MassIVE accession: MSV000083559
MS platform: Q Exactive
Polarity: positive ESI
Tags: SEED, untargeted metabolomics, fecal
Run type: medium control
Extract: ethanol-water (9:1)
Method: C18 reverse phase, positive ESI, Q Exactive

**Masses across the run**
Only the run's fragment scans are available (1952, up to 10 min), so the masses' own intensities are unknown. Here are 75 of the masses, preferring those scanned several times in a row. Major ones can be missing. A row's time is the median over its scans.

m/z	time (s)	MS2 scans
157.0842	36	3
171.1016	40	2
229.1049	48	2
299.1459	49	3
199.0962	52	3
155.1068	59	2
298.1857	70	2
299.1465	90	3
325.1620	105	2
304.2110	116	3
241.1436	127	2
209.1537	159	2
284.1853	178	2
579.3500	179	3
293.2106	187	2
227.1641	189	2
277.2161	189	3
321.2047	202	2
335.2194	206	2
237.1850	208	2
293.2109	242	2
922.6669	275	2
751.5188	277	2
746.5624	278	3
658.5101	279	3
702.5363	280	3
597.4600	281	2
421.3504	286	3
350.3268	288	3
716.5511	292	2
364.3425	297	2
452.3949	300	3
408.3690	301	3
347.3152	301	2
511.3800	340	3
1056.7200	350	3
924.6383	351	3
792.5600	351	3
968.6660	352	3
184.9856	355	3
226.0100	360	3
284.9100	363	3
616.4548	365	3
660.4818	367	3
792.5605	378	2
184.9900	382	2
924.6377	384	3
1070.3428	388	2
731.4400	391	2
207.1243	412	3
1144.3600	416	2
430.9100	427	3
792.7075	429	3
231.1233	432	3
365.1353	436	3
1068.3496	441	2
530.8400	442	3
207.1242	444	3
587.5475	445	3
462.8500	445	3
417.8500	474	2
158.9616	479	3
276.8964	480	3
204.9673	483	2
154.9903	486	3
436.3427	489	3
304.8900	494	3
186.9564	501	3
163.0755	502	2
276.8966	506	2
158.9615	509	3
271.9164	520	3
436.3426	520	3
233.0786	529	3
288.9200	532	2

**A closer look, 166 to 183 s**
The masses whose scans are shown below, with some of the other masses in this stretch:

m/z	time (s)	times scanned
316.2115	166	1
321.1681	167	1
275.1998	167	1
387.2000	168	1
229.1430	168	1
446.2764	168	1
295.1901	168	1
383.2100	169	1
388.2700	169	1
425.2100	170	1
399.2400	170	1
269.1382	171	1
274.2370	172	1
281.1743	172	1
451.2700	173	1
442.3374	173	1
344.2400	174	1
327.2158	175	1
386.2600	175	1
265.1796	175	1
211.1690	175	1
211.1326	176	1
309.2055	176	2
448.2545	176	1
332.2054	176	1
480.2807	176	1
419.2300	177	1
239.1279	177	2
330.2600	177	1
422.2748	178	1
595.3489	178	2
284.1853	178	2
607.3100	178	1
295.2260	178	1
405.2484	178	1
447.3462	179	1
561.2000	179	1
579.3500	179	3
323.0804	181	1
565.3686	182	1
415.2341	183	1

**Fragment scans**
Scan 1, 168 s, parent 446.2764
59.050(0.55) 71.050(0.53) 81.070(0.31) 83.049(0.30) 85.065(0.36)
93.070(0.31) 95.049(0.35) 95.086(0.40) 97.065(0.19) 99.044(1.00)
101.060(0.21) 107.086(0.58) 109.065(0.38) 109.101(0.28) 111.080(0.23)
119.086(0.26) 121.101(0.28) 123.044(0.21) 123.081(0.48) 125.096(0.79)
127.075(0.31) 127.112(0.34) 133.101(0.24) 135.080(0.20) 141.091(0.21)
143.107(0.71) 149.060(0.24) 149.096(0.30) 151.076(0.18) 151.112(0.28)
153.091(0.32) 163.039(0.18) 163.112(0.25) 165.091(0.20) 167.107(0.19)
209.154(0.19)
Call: C22H40NO8+; most likely C22H36O8 as [M+NH4]+. No structure assigned. This scan alone may not settle the call. Confidence 0.83.
Peaks: 59.050 = C3H7O+; 71.050 = C4H7O+; 81.070 = C6H9+; 83.049 = C5H7O+; 85.065 = C5H9O+; 93.070 = C7H9+; 95.049 = C6H7O+; 95.086 = C7H11+; 97.065 = C6H9O+; 99.044 = C5H7O2+; 101.060 = C5H9O2+; 107.086 = C8H11+; 109.065 = C7H9O+; 109.101 = C8H13+; 111.080 = C7H11O+; 119.086 = C9H11+; 121.101 = C9H13+; 123.044 = C7H7O2+; 123.081 = C8H11O+; 125.096 = C8H13O+; 127.075 = C7H11O2+; 127.112 = C8H15O+; 133.101 = C10H13+; 135.080 = C9H11O+; 141.091 = C8H13O2+; 143.107 = C8H15O2+; 149.060 = C9H9O2+; 149.096 = C10H13O+; 151.076 = C9H11O2+; 151.112 = C10H15O+; 153.091 = C9H13O2+; 163.039 = C9H7O3+; 163.112 = C11H15O+; 165.091 = C10H13O2+; 167.107 = C10H15O2+; 209.154 = C13H21O2+
Structure candidates for C22H36O8 [M+NH4]+, most likely first: 0.09 CC1(C)OCC(C2OC(C)(C)OC2C=CC2OC(C)(C)OC2C2COC(C)(C)O2)O1; 0.03 CCOC(=O)CC1OC2CC3OC4COC(C)(C)OC4CCC3OC2(C)CC1(C)O; 0.88 none of these

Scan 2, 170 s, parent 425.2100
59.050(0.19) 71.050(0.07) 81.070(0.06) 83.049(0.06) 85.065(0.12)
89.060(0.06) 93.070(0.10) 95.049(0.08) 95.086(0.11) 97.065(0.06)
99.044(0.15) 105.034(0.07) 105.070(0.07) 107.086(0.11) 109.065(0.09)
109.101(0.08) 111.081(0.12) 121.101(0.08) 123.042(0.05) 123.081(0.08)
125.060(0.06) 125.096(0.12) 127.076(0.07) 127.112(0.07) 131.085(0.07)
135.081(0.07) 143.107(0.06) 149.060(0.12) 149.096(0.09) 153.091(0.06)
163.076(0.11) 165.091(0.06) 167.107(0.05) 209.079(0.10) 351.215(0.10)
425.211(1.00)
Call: Small ions: 149.096 C10H13O+, 131.085 C10H11+, 121.101 C9H13+, 109.101 C8H13+, 107.086 C8H11+, 105.070 C8H9+, 95.086 C7H11+, 93.070 C7H9+, 89.060 C4H9O2+, 81.070 C6H9+, 71.050 C4H7O+, 59.050 C3H7O+. Formula candidates: C22H34O6P+ 0.41; C21H33N2O5S+ 0.09. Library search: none.

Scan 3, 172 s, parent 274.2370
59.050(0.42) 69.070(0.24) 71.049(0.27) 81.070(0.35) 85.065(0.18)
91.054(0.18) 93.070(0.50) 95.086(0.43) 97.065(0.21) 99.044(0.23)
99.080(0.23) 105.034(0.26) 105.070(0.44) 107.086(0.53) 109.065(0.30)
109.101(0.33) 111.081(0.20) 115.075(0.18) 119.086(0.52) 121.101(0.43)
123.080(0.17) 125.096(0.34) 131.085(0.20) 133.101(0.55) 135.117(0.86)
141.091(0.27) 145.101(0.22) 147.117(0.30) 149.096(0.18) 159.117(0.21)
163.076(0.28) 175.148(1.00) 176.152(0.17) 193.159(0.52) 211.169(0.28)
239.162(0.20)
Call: Ion formula probably C15H32NO3+. Confidence 0.56.
Peaks: 59.050 = C3H7O+; 69.070 = C5H9+; 71.049 = C4H7O+; 81.070 = C6H9+; 85.065 = C5H9O+; 91.054 = C7H7+; 93.070 = C7H9+; 95.086 = C7H11+; 97.065 = C6H9O+; 99.044 = C5H7O2+; 99.080 = C6H11O+; 105.070 = C8H9+; 107.086 = C8H11+; 109.065 = C7H9O+; 109.101 = C8H13+; 111.081 = C7H11O+; 115.075 = C6H11O2+; 119.086 = C9H11+; 121.101 = C9H13+; 123.080 = C8H11O+; 125.096 = C8H13O+; 131.085 = C10H11+; 133.101 = C10H13+; 135.117 = C10H15+; 141.091 = C8H13O2+; 145.101 = C11H13+; 147.117 = C11H15+; 149.096 = C10H13O+; 175.148 = C13H19+; 193.159 = C13H21O+; 211.169 = C13H23O2+

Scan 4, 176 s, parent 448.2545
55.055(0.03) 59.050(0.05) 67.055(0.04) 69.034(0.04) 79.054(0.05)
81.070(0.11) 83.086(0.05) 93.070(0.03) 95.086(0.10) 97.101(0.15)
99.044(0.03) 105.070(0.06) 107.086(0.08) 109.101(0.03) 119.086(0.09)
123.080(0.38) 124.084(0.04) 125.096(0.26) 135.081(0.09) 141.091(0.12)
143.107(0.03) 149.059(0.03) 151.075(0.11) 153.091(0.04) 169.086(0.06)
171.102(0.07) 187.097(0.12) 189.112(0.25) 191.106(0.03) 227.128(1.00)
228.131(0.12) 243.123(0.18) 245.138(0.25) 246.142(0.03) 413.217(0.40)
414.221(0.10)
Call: Ion formula probably C21H38NO9+.
Peaks: 59.050 = C3H7O+; 79.054 = C6H7+; 81.070 = C6H9+; 83.086 = C6H11+; 95.086 = C7H11+; 97.101 = C7H13+; 105.070 = C8H9+; 107.086 = C8H11+; 119.086 = C9H11+; 123.080 = C8H11O+; 125.096 = C8H13O+; 135.081 = C9H11O+; 141.091 = C8H13O2+; 151.075 = C9H11O2+; 169.086 = C9H13O3+; 171.102 = C9H15O3+; 187.097 = C9H15O4+; 189.112 = C9H17O4+; 227.128 = C12H19O4+; 243.123 = C12H19O5+; 245.138 = C12H21O5+; 413.217 = C21H33O8+ (loss of H2O + NH3)

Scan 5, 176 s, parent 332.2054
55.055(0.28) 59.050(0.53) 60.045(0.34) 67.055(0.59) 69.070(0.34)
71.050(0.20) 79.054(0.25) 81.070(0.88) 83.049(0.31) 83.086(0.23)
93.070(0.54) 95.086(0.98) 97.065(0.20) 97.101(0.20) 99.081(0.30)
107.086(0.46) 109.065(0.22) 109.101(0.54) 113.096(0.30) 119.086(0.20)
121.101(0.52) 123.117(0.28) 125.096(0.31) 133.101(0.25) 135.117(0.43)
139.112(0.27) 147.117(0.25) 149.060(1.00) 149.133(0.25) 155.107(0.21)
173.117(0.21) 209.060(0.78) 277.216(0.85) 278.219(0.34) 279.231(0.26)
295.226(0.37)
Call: Ion formula probably C16H30NO6+. This scan alone may not settle the call. Confidence 0.86.
Peaks: 55.055 = C4H7+; 59.050 = C3H7O+; 67.055 = C5H7+; 69.070 = C5H9+; 71.050 = C4H7O+; 79.054 = C6H7+; 81.070 = C6H9+; 83.049 = C5H7O+; 83.086 = C6H11+; 93.070 = C7H9+; 95.086 = C7H11+; 97.065 = C6H9O+; 97.101 = C7H13+; 99.081 = C6H11O+; 107.086 = C8H11+; 109.065 = C7H9O+; 109.101 = C8H13+; 113.096 = C7H13O+; 119.086 = C9H11+; 121.101 = C9H13+; 123.117 = C9H15+; 125.096 = C8H13O+; 133.101 = C10H13+; 135.117 = C10H15+; 139.112 = C9H15O+; 147.117 = C11H15+; 149.060 = C9H9O2+; 149.133 = C11H17+; 155.107 = C9H15O2+; 173.117 = C9H17O3+

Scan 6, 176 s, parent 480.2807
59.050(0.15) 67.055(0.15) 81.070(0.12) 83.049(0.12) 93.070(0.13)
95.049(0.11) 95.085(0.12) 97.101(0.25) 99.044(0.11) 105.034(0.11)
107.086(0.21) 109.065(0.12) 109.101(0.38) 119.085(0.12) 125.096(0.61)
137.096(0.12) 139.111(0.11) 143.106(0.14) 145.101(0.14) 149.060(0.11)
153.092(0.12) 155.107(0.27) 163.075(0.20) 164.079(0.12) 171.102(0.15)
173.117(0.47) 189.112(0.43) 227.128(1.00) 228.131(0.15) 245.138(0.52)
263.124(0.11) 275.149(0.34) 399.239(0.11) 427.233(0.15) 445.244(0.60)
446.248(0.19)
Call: Ion formula probably C22H42NO10+.
Peaks: 59.050 = C3H7O+; 67.055 = C5H7+; 81.070 = C6H9+; 83.049 = C5H7O+; 93.070 = C7H9+; 95.049 = C6H7O+; 95.085 = C7H11+; 97.101 = C7H13+; 99.044 = C5H7O2+; 105.034 = C7H5O+; 107.086 = C8H11+; 109.065 = C7H9O+; 109.101 = C8H13+; 119.085 = C9H11+; 125.096 = C8H13O+; 137.096 = C9H13O+; 139.111 = C9H15O+; 143.106 = C8H15O2+; 145.101 = C11H13+; 149.060 = C9H9O2+; 153.092 = C9H13O2+; 155.107 = C9H15O2+; 163.075 = C10H11O2+; 171.102 = C9H15O3+; 173.117 = C9H17O3+; 189.112 = C9H17O4+; 227.128 = C12H19O4+; 245.138 = C12H21O5+; 275.149 = C13H23O6+; 399.239 = C21H35O7+; 427.233 = C22H35O8+ (loss of 2 H2O + NH3); 445.244 = C22H37O9+ (loss of H2O + NH3)

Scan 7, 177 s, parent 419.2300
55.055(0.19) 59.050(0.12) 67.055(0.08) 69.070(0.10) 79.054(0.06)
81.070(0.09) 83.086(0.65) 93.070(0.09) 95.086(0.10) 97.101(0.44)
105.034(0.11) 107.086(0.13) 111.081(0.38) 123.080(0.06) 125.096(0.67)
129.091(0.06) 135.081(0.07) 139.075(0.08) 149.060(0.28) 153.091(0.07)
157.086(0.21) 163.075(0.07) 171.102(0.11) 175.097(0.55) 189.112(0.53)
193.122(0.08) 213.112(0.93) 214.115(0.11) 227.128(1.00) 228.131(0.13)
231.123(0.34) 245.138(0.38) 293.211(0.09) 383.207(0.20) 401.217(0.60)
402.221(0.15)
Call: Ion formula probably C20H35O9+.
Peaks: 55.055 = C4H7+; 59.050 = C3H7O+; 67.055 = C5H7+; 69.070 = C5H9+; 79.054 = C6H7+; 81.070 = C6H9+; 83.086 = C6H11+; 93.070 = C7H9+; 95.086 = C7H11+; 97.101 = C7H13+; 105.034 = C7H5O+; 107.086 = C8H11+; 111.081 = C7H11O+; 123.080 = C8H11O+; 125.096 = C8H13O+; 129.091 = C7H13O2+; 135.081 = C9H11O+; 139.075 = C8H11O2+; 149.060 = C9H9O2+; 153.091 = C9H13O2+; 157.086 = C8H13O3+; 163.075 = C10H11O2+; 171.102 = C9H15O3+; 175.097 = C8H15O4+; 189.112 = C9H17O4+; 193.122 = C12H17O2+; 213.112 = C11H17O4+; 227.128 = C12H19O4+; 231.123 = C11H19O5+; 245.138 = C12H21O5+; 293.211 = C18H29O3+; 383.207 = C20H31O7+ (loss of 2 H2O); 401.217 = C20H33O8+ (loss of H2O)

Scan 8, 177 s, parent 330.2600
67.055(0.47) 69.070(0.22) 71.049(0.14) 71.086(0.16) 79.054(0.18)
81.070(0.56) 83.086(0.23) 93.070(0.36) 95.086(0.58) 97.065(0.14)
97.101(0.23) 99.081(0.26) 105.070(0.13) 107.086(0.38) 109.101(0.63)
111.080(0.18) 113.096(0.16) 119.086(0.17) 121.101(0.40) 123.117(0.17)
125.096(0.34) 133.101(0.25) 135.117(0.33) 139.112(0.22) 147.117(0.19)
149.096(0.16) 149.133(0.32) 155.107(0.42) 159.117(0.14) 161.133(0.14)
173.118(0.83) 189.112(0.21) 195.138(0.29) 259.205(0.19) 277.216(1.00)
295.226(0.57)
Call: Small ions: 123.117 C9H15+, 121.101 C9H13+, 119.086 C9H11+, 109.101 C8H13+, 107.086 C8H11+, 105.070 C8H9+, 97.101 C7H13+, 95.086 C7H11+, 93.070 C7H9+, 83.086 C6H11+, 81.070 C6H9+, 79.054 C6H7+, 71.086 C5H11+, 71.049 C4H7O+, 69.070 C5H9+, 67.055 C5H7+. Formula: undetermined. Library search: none.

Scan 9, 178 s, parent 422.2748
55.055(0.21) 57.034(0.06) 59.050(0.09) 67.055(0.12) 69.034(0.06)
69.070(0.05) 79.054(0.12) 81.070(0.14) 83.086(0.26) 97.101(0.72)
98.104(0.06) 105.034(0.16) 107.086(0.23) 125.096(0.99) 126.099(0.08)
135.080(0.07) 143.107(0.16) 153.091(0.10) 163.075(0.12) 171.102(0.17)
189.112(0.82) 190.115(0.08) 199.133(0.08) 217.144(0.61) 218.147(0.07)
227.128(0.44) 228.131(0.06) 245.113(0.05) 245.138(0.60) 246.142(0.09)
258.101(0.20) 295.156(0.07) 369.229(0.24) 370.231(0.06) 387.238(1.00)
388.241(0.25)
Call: Ion formula probably C20H40NO8+.
Peaks: 55.055 = C4H7+; 57.034 = C3H5O+; 59.050 = C3H7O+; 67.055 = C5H7+; 69.034 = C4H5O+; 69.070 = C5H9+; 79.054 = C6H7+; 81.070 = C6H9+; 83.086 = C6H11+; 97.101 = C7H13+; 105.034 = C7H5O+; 107.086 = C8H11+; 125.096 = C8H13O+; 135.080 = C9H11O+; 143.107 = C8H15O2+; 153.091 = C9H13O2+; 163.075 = C10H11O2+; 171.102 = C9H15O3+; 189.112 = C9H17O4+; 199.133 = C11H19O3+; 217.144 = C11H21O4+; 227.128 = C12H19O4+; 245.138 = C12H21O5+; 369.229 = C20H33O6+ (loss of 2 H2O + NH3); 387.238 = C20H35O7+ (loss of H2O + NH3)

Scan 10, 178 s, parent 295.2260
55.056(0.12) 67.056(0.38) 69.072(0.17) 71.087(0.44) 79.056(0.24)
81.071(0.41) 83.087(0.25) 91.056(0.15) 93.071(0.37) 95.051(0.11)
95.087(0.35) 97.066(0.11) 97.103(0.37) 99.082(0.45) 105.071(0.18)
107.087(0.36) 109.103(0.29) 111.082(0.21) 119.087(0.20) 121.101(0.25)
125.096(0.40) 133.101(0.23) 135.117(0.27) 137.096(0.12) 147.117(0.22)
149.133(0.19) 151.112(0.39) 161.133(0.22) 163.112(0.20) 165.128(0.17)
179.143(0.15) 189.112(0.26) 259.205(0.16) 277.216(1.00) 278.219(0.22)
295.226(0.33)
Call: The ion is C18H31O3+. This scan alone may not settle the call. Much of the strong signal is not assigned to this ion.

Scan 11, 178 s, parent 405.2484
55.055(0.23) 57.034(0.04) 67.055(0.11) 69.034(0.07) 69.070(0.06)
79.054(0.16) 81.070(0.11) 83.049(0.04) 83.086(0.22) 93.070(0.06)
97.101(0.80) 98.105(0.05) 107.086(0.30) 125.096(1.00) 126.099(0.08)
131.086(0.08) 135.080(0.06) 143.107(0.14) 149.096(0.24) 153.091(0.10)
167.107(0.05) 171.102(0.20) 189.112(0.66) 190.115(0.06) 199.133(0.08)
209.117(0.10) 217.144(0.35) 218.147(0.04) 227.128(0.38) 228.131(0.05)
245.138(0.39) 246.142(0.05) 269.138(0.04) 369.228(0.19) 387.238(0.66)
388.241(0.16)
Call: Ion formula probably C20H37O8+.
Peaks: 55.055 = C4H7+; 57.034 = C3H5O+; 67.055 = C5H7+; 69.034 = C4H5O+; 69.070 = C5H9+; 79.054 = C6H7+; 81.070 = C6H9+; 83.086 = C6H11+; 93.070 = C7H9+; 97.101 = C7H13+; 107.086 = C8H11+; 125.096 = C8H13O+; 131.086 = C10H11+; 135.080 = C9H11O+; 143.107 = C8H15O2+; 149.096 = C10H13O+; 153.091 = C9H13O2+; 167.107 = C10H15O2+; 171.102 = C9H15O3+; 189.112 = C9H17O4+; 199.133 = C11H19O3+; 209.117 = C12H17O3+; 217.144 = C11H21O4+; 227.128 = C12H19O4+; 245.138 = C12H21O5+; 369.228 = C20H33O6+ (loss of 2 H2O); 387.238 = C20H35O7+ (loss of H2O)

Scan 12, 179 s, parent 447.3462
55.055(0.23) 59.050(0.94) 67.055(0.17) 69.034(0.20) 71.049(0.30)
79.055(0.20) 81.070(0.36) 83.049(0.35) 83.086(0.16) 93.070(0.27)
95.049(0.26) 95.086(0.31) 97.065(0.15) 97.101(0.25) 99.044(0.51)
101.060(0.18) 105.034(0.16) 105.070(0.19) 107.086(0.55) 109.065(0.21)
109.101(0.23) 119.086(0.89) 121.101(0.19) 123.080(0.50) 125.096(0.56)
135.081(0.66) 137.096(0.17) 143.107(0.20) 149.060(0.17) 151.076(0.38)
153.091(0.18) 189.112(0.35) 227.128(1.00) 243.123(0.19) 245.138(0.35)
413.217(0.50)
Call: Ion formula probably C28H47O4+. Confidence 0.59.
Peaks: 55.055 = C4H7+; 59.050 = C3H7O+; 67.055 = C5H7+; 69.034 = C4H5O+; 71.049 = C4H7O+; 79.055 = C6H7+; 81.070 = C6H9+; 83.049 = C5H7O+; 83.086 = C6H11+; 93.070 = C7H9+; 95.049 = C6H7O+; 95.086 = C7H11+; 97.065 = C6H9O+; 97.101 = C7H13+; 99.044 = C5H7O2+; 101.060 = C5H9O2+; 105.034 = C7H5O+; 105.070 = C8H9+; 107.086 = C8H11+; 109.065 = C7H9O+; 109.101 = C8H13+; 119.086 = C9H11+; 121.101 = C9H13+; 123.080 = C8H11O+; 125.096 = C8H13O+; 135.081 = C9H11O+; 137.096 = C9H13O+; 143.107 = C8H15O2+; 149.060 = C9H9O2+; 151.076 = C9H11O2+; 153.091 = C9H13O2+; 189.112 = C9H17O4+; 227.128 = C12H19O4+

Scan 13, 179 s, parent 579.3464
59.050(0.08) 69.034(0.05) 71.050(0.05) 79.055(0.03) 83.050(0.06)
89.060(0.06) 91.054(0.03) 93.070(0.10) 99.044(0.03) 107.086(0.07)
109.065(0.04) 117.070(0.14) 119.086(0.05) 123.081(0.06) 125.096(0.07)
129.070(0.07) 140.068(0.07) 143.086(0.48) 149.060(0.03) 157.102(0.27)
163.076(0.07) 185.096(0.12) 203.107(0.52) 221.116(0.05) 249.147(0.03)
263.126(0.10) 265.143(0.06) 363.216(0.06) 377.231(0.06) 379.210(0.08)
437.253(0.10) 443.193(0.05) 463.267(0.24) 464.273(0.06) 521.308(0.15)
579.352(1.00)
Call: Small ions: 157.102 C12H13+, 143.086 C11H11+, 129.070 C10H9+, 119.086 C9H11+, 117.070 C9H9+, 109.065 C7H9O+, 107.086 C8H11+, 93.070 C7H9+, 91.054 C7H7+, 89.060 C4H9O2+, 83.050 C5H7O+, 79.055 C6H7+, 71.050 C4H7O+, 69.034 C4H5O+, 59.050 C3H7O+. Formula: undetermined. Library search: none.

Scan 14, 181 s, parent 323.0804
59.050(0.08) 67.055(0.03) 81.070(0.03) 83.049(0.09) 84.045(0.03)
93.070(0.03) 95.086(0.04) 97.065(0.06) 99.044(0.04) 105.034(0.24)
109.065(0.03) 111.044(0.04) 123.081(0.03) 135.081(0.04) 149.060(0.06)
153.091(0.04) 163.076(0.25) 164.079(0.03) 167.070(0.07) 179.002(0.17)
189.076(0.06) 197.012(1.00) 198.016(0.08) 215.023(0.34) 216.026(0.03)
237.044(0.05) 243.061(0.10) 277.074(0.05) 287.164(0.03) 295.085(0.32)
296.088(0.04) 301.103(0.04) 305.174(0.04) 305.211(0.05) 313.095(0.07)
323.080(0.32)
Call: Reads as metal adduct ion. This scan alone may not settle the call. Confidence 0.68.

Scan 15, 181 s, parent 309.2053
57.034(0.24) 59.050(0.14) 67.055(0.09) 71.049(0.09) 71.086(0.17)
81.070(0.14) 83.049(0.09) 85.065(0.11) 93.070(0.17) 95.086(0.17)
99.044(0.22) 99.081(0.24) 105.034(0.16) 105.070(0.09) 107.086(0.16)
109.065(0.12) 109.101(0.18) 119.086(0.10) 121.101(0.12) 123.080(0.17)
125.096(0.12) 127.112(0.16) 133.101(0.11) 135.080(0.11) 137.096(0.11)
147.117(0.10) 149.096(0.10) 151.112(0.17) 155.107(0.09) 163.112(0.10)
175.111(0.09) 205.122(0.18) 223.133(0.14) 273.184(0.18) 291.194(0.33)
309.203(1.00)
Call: Precursor loses H2O to 291.194, 2 H2O to 273.184. Small ions: 147.117 C11H15+, 133.101 C10H13+, 121.101 C9H13+, 119.086 C9H11+, 109.101 C8H13+, 107.086 C8H11+, 105.070 C8H9+, 95.086 C7H11+, 93.070 C7H9+, 81.070 C6H9+, 71.086 C5H11+, 71.049 C4H7O+, 67.055 C5H7+, 59.050 C3H7O+, 57.034 C3H5O+. Formula: undetermined. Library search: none.

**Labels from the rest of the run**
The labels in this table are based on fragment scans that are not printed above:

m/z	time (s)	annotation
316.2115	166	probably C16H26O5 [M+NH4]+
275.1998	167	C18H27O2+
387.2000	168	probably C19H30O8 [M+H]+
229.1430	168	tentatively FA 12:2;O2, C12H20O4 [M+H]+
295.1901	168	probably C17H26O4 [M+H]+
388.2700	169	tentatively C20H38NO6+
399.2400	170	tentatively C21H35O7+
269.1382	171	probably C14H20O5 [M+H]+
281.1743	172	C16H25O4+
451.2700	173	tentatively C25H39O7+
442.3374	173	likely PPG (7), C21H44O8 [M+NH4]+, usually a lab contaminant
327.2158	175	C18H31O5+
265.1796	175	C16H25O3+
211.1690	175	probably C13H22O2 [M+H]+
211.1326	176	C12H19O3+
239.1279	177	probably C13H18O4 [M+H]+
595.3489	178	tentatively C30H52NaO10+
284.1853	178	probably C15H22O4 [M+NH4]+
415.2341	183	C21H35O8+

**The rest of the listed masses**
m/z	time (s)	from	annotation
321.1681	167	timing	probably [M+Na]+ of the molecule that gives 316.2115 (C16H26O5)
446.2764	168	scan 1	probably C22H36O8 [M+NH4]+
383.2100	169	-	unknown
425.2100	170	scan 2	unknown
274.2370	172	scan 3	tentatively C15H32NO3+
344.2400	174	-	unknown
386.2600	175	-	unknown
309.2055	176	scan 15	unknown
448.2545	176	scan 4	tentatively C21H38NO9+
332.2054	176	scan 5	tentatively C16H30NO6+
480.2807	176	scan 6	tentatively C22H42NO10+
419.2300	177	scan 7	tentatively C20H35O9+
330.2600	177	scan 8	unknown
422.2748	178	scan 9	tentatively C20H40NO8+
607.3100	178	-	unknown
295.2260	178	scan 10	probably C18H31O3+ (the spectrum may be mixed)
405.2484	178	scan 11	tentatively C20H37O8+
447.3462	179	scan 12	tentatively C28H47O4+
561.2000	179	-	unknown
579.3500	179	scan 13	unknown
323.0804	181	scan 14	probably a metal adduct ion
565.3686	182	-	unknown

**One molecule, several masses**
- At 166 s, 2 masses probably come from one molecule, C16H26O5: 316.2115 [M+NH4]+ and 321.1681 [M+Na]+.